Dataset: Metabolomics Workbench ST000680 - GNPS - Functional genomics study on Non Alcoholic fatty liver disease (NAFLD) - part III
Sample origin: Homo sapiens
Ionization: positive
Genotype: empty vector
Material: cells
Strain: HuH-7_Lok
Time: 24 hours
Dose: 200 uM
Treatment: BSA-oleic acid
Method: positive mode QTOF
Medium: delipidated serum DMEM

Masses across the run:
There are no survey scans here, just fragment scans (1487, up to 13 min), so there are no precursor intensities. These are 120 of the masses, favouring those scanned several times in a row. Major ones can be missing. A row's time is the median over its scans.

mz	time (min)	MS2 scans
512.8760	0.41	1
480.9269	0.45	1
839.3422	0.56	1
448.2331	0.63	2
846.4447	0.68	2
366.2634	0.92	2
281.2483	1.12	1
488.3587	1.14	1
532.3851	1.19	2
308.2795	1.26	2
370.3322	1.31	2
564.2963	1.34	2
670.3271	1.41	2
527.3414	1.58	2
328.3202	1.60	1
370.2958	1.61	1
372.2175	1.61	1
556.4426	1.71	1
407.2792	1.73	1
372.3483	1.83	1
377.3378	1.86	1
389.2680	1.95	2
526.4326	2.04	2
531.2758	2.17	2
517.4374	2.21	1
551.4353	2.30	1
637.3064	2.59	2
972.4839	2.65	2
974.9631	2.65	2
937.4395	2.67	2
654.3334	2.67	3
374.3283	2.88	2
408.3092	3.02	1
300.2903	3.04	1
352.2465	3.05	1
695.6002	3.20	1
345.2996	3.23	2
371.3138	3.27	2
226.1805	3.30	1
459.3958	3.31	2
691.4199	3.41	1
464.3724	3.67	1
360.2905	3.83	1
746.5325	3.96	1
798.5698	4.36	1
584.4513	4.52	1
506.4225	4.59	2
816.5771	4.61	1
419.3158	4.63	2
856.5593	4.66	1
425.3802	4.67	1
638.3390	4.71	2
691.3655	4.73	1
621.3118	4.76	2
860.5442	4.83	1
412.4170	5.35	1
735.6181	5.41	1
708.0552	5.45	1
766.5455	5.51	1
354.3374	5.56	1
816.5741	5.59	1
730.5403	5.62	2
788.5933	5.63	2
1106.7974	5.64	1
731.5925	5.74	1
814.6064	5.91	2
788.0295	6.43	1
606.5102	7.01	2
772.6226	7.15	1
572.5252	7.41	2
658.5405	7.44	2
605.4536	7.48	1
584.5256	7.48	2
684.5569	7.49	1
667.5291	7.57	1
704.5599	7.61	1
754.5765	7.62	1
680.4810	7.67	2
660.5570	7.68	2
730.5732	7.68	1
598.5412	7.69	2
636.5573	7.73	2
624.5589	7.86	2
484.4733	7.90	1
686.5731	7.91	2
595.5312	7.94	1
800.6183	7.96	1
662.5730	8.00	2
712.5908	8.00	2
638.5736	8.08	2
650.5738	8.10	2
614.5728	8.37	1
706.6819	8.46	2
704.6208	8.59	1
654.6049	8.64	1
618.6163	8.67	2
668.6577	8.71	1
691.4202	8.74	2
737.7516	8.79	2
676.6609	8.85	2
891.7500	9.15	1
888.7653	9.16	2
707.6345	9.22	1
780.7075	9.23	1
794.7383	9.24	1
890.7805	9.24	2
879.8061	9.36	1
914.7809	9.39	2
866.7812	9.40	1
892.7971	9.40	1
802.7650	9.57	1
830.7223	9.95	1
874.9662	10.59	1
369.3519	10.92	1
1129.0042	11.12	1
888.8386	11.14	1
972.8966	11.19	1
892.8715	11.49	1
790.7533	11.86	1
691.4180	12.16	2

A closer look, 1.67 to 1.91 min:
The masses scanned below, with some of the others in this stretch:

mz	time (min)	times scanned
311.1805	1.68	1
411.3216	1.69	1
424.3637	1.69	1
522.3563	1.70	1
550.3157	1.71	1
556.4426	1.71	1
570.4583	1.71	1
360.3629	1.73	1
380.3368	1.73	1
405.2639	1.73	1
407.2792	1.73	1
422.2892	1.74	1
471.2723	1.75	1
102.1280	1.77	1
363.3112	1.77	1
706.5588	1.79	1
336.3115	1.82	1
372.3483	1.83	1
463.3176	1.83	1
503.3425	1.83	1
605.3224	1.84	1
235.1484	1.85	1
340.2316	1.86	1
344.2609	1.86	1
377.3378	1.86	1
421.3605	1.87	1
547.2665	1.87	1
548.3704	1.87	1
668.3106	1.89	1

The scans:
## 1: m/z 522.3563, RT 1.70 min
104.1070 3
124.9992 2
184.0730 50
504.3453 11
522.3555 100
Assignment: lysophosphatidylcholine; LPC 18:1; C26H52NO7P; [M+H]+.
Peak formulas, by exact mass: m/z 522.3555 C26H53NO7P+ precursor; m/z 504.3453 C26H51NO6P+ (loss of H2O); m/z 184.0730 C5H15NO4P+; m/z 104.1070 C5H14NO+

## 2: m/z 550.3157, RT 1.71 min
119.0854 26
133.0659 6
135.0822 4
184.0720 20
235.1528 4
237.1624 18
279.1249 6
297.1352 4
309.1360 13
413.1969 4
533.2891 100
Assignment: Formula candidates: C25H48N3O8S+ 0.17. Losses from the precursor: NH3 to 533.2891. By mass alone: 119.0854 C9H11+.

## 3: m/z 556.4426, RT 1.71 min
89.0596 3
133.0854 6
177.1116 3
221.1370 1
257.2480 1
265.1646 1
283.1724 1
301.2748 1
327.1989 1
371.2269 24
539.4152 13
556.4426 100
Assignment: [M+NH4]+ of C28H58O9; probably Octaethylene glycol monododecyl ether, CCCCCCCCCCCCOCCOCCOCCOCCOCCOCCOCCOCCO or a near isomer. (p = 0.71). Likely class: Organooxygen compounds.
Peak formulas, by exact mass: m/z 556.4426 C28H62NO9+ precursor; m/z 539.4152 C28H59O9+ (loss of NH3); m/z 371.2269 C16H35O9+; m/z 177.1116 C8H17O4+; m/z 133.0854 C6H13O3+; m/z 89.0596 C4H9O2+

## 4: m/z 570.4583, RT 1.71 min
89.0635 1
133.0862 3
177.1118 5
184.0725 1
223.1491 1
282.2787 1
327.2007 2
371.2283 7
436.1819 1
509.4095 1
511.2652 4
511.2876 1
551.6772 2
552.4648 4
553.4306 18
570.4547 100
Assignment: Tentative composition C29H64NO9+. This spectrum alone may not be enough to confirm it. (p = 0.60).
Peak formulas, by exact mass: m/z 570.4547 C29H64NO9+ precursor; m/z 553.4306 C29H61O9+ (loss of NH3); m/z 371.2283 C16H35O9+; m/z 327.2007 C14H31O8+; m/z 282.2787 C18H36NO+; m/z 177.1118 C8H17O4+; m/z 133.0862 C6H13O3+

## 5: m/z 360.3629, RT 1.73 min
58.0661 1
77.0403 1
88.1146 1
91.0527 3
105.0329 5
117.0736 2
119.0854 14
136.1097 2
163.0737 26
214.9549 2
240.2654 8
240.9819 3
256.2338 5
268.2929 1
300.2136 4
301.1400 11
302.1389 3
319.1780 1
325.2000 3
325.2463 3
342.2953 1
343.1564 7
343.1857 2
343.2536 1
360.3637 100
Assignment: The ion is C25H46N+. A better scan would help confirm this.

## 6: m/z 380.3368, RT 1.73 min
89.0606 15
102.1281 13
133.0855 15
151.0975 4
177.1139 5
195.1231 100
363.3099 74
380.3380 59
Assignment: [M+NH4]+ of C20H42O5; probably 3,6,9,12-Tetraoxatetracosan-1-ol, CCCCCCCCCCCCOCCOCCOCCOCCO or a near isomer. (p = 0.79). Likely class: Organooxygen compounds.
Peak formulas, by exact mass: m/z 380.3380 C20H46NO5+ precursor; m/z 363.3099 C20H43O5+ (loss of NH3); m/z 195.1231 C8H19O5+

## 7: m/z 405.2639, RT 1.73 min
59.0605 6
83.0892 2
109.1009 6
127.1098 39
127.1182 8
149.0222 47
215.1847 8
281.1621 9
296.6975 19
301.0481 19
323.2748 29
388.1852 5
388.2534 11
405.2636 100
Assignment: Tentative composition C24H37O5+.

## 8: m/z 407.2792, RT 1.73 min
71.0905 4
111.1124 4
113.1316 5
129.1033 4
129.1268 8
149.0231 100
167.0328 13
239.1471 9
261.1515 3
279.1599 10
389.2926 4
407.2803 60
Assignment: Likely formula C24H38O5 ([M+H]+, ion C24H39O5+). (p = 0.92). Likely class: Benzene and substituted derivatives. A better scan would help confirm this.
Peak formulas, by exact mass: m/z 407.2803 C24H39O5+ precursor; m/z 279.1599 C16H23O4+; m/z 167.0328 C8H7O4+; m/z 149.0231 C8H5O3+; m/z 129.1268 C8H17O+; m/z 113.1316 C8H17+

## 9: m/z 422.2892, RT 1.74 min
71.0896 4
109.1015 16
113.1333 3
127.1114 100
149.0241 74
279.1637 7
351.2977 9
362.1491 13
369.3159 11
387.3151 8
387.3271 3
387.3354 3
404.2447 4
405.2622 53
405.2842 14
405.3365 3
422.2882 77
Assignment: Losses from the precursor: NH3 to 405.2622. By mass alone: 109.1015 C8H13+.

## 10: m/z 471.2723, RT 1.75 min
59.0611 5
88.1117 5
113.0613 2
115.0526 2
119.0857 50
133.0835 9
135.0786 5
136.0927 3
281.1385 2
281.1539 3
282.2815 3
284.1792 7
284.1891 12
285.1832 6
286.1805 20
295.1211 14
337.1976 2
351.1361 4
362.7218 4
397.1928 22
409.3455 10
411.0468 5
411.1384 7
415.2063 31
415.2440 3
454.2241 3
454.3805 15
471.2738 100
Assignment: Tentative composition C26H40NaO6+.

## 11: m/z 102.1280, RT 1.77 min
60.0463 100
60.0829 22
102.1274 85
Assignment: Tentative composition C6H16N+. May be an in-source fragment.

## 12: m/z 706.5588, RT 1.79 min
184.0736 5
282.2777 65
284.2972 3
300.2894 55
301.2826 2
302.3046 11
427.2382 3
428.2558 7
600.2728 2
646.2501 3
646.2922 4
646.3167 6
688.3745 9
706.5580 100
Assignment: Formula candidates: C42H76NO7+ 0.11.

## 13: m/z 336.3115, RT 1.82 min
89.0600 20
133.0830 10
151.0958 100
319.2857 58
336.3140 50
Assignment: Losses from the precursor: NH3 to 319.2857. By mass alone: 89.0600 C4H9O2+. Often a marker: 89.0600 (polyethylene glycol unit); isomers are possible.

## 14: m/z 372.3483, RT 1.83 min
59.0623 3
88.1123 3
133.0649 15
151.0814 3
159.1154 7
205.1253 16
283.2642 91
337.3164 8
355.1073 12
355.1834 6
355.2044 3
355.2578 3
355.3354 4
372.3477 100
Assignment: The ion is C22H46NO3+. (p = 0.97).
Peak formulas, by exact mass: m/z 372.3477 C22H46NO3+ precursor; m/z 283.2642 C18H35O2+ (loss of C4H11NO)

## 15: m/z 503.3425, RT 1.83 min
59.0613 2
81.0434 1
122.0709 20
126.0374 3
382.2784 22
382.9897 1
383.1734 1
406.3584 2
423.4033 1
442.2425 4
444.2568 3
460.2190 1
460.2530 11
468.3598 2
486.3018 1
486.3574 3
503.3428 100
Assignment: Likely formula C28H47N4O2S ([M]+, ion C28H47N4O2S+). (p = 0.84). Likely class: Diazines.
Peak formulas, by exact mass: m/z 503.3428 C28H47N4O2S+ precursor; m/z 382.2784 C22H40NO2S+; m/z 126.0374 C6H8NS+; m/z 122.0709 C6H8N3+; m/z 59.0613 C2H7N2+
Candidates for C28H47N4O2S [M]+, with the chance of each: 0.16 CCCCCCCCCCCCCCCC(=O)OCCc1sc[n+](Cc2cnc(C)nc2N)c1C (in silico); 0.05 CCCCCCCCCCCCCCCC(=O)Nc1nc(C)ncc1C[n+]1csc(CCO)c1C (in silico); 0.79 not listed

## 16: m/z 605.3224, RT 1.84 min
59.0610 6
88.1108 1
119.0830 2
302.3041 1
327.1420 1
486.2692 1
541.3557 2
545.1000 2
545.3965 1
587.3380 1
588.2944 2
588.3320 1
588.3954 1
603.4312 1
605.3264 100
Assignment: Losses from the precursor: NH3 to 588.2944. By mass alone: 59.0610 C2H7N2+.

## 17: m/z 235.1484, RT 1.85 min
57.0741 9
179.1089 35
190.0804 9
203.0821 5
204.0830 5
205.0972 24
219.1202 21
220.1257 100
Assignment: Tentative composition C18H19+. May be an in-source fragment. (p = 0.79).
Peak formulas, by exact mass: m/z 220.1257 C17H16+•

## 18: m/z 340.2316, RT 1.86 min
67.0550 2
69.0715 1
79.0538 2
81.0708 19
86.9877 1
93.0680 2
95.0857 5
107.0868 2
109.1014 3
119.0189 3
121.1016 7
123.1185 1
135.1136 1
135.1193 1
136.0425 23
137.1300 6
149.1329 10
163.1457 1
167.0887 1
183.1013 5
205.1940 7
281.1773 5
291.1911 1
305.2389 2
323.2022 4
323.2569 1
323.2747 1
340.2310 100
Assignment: [M+H]+ of C19H33NO2S, probably S-[(2E,6E)-farnesyl]-cysteine methyl ester, COC(=O)C(N)CSCC=C(C)CCC=C(C)CCC=C(C)C. (p = 0.74). Likely class: Prenol lipids.
Peak formulas, by exact mass: m/z 340.2310 C19H34NO2S+ precursor; m/z 323.2022 C19H31O2S+ (loss of NH3); m/z 205.1940 C15H25+ (*CC=C(C)CCC=C(C)CCC=C(C)C); m/z 149.1329 C11H17+; m/z 136.0425 C4H10NO2S+ (*SCC(N)C(=O)OC); m/z 121.1016 C9H13+; m/z 109.1014 C8H13+; m/z 95.0857 C7H11+; m/z 81.0708 C6H9+; m/z 79.0538 C6H7+; m/z 67.0550 C5H7+
Candidates for C19H33NO2S [M+H]+, with the chance of each: 0.74 S-[(2E,6E)-farnesyl]-cysteine methyl ester, COC(=O)C(N)CSCC=C(C)CCC=C(C)CCC=C(C)C; 0.26 not listed

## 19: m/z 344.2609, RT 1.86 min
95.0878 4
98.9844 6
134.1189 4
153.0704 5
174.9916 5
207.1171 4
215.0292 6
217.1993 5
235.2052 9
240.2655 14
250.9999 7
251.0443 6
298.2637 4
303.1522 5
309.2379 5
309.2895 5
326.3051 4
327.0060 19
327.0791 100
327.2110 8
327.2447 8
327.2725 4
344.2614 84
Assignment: Tentative composition C19H38NO2S+. Some main peaks are unassigned, so the spectrum may be mixed.

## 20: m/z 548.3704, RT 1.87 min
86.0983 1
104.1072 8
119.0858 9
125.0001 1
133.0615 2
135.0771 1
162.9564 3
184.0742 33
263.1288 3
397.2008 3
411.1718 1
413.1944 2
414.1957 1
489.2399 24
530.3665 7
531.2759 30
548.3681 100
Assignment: lysophosphatidylcholine; LPC 20:2; C28H54NO7P; [M+H]+.
Peak formulas, by exact mass: m/z 548.3681 C28H55NO7P+ precursor; m/z 263.1288 C15H19O4+; m/z 184.0742 C5H15NO4P+; m/z 119.0858 C9H11+; m/z 104.1072 C5H14NO+

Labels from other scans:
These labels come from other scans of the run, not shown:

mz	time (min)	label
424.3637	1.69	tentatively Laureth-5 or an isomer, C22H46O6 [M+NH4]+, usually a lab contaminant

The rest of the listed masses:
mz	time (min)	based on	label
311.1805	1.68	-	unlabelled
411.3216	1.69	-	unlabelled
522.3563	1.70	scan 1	LPC 18:1, C26H52NO7P [M+H]+
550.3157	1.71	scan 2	unlabelled
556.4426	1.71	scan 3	likely Octaethylene glycol monododecyl ether or an isomer, C28H58O9 [M+NH4]+, usually a lab contaminant
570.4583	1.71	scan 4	tentatively C29H64NO9+, in a PEG-type series, so probably a contaminant
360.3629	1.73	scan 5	probably C25H46N+
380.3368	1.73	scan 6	likely 3,6,9,12-Tetraoxatetracosan-1-ol or an isomer, C20H42O5 [M+NH4]+, usually a lab contaminant
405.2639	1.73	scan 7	tentatively C24H37O5+
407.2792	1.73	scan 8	probably C24H38O5 [M+H]+
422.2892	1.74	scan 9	unlabelled
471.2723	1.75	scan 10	tentatively C26H40NaO6+
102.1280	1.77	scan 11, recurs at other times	tentatively C6H16N+ (perhaps background, or a peak's tail)
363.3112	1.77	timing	probably [M+H]+ of the molecule that gives 380.3368 (likely 3,6,9,12-Tetraoxatetracosan-1-ol or an isomer), usually a lab contaminant
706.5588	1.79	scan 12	unlabelled
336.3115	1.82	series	probably an ethoxylated polymer, one of a series 44.026 Da apart in neutral mass
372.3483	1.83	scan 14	C22H46NO3+
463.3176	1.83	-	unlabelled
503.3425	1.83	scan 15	probably C28H47N4O2S [M]+
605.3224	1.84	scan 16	unlabelled
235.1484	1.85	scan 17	tentatively C18H19+
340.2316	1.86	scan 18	likely S-[(2E,6E)-farnesyl]-cysteine methyl ester, C19H33NO2S [M+H]+
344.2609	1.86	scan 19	tentatively C19H38NO2S+ (the spectrum may be mixed)
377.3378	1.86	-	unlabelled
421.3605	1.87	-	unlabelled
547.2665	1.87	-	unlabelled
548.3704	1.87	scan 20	LPC 20:2, C28H54NO7P [M+H]+
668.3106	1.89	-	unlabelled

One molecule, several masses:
- At 1.73 min, 2 masses probably come from one molecule, likely 3,6,9,12-Tetraoxatetracosan-1-ol or an isomer (C20H42O5), usually a lab contaminant: 380.3368 [M+NH4]+ and 363.3112 [M+H]+.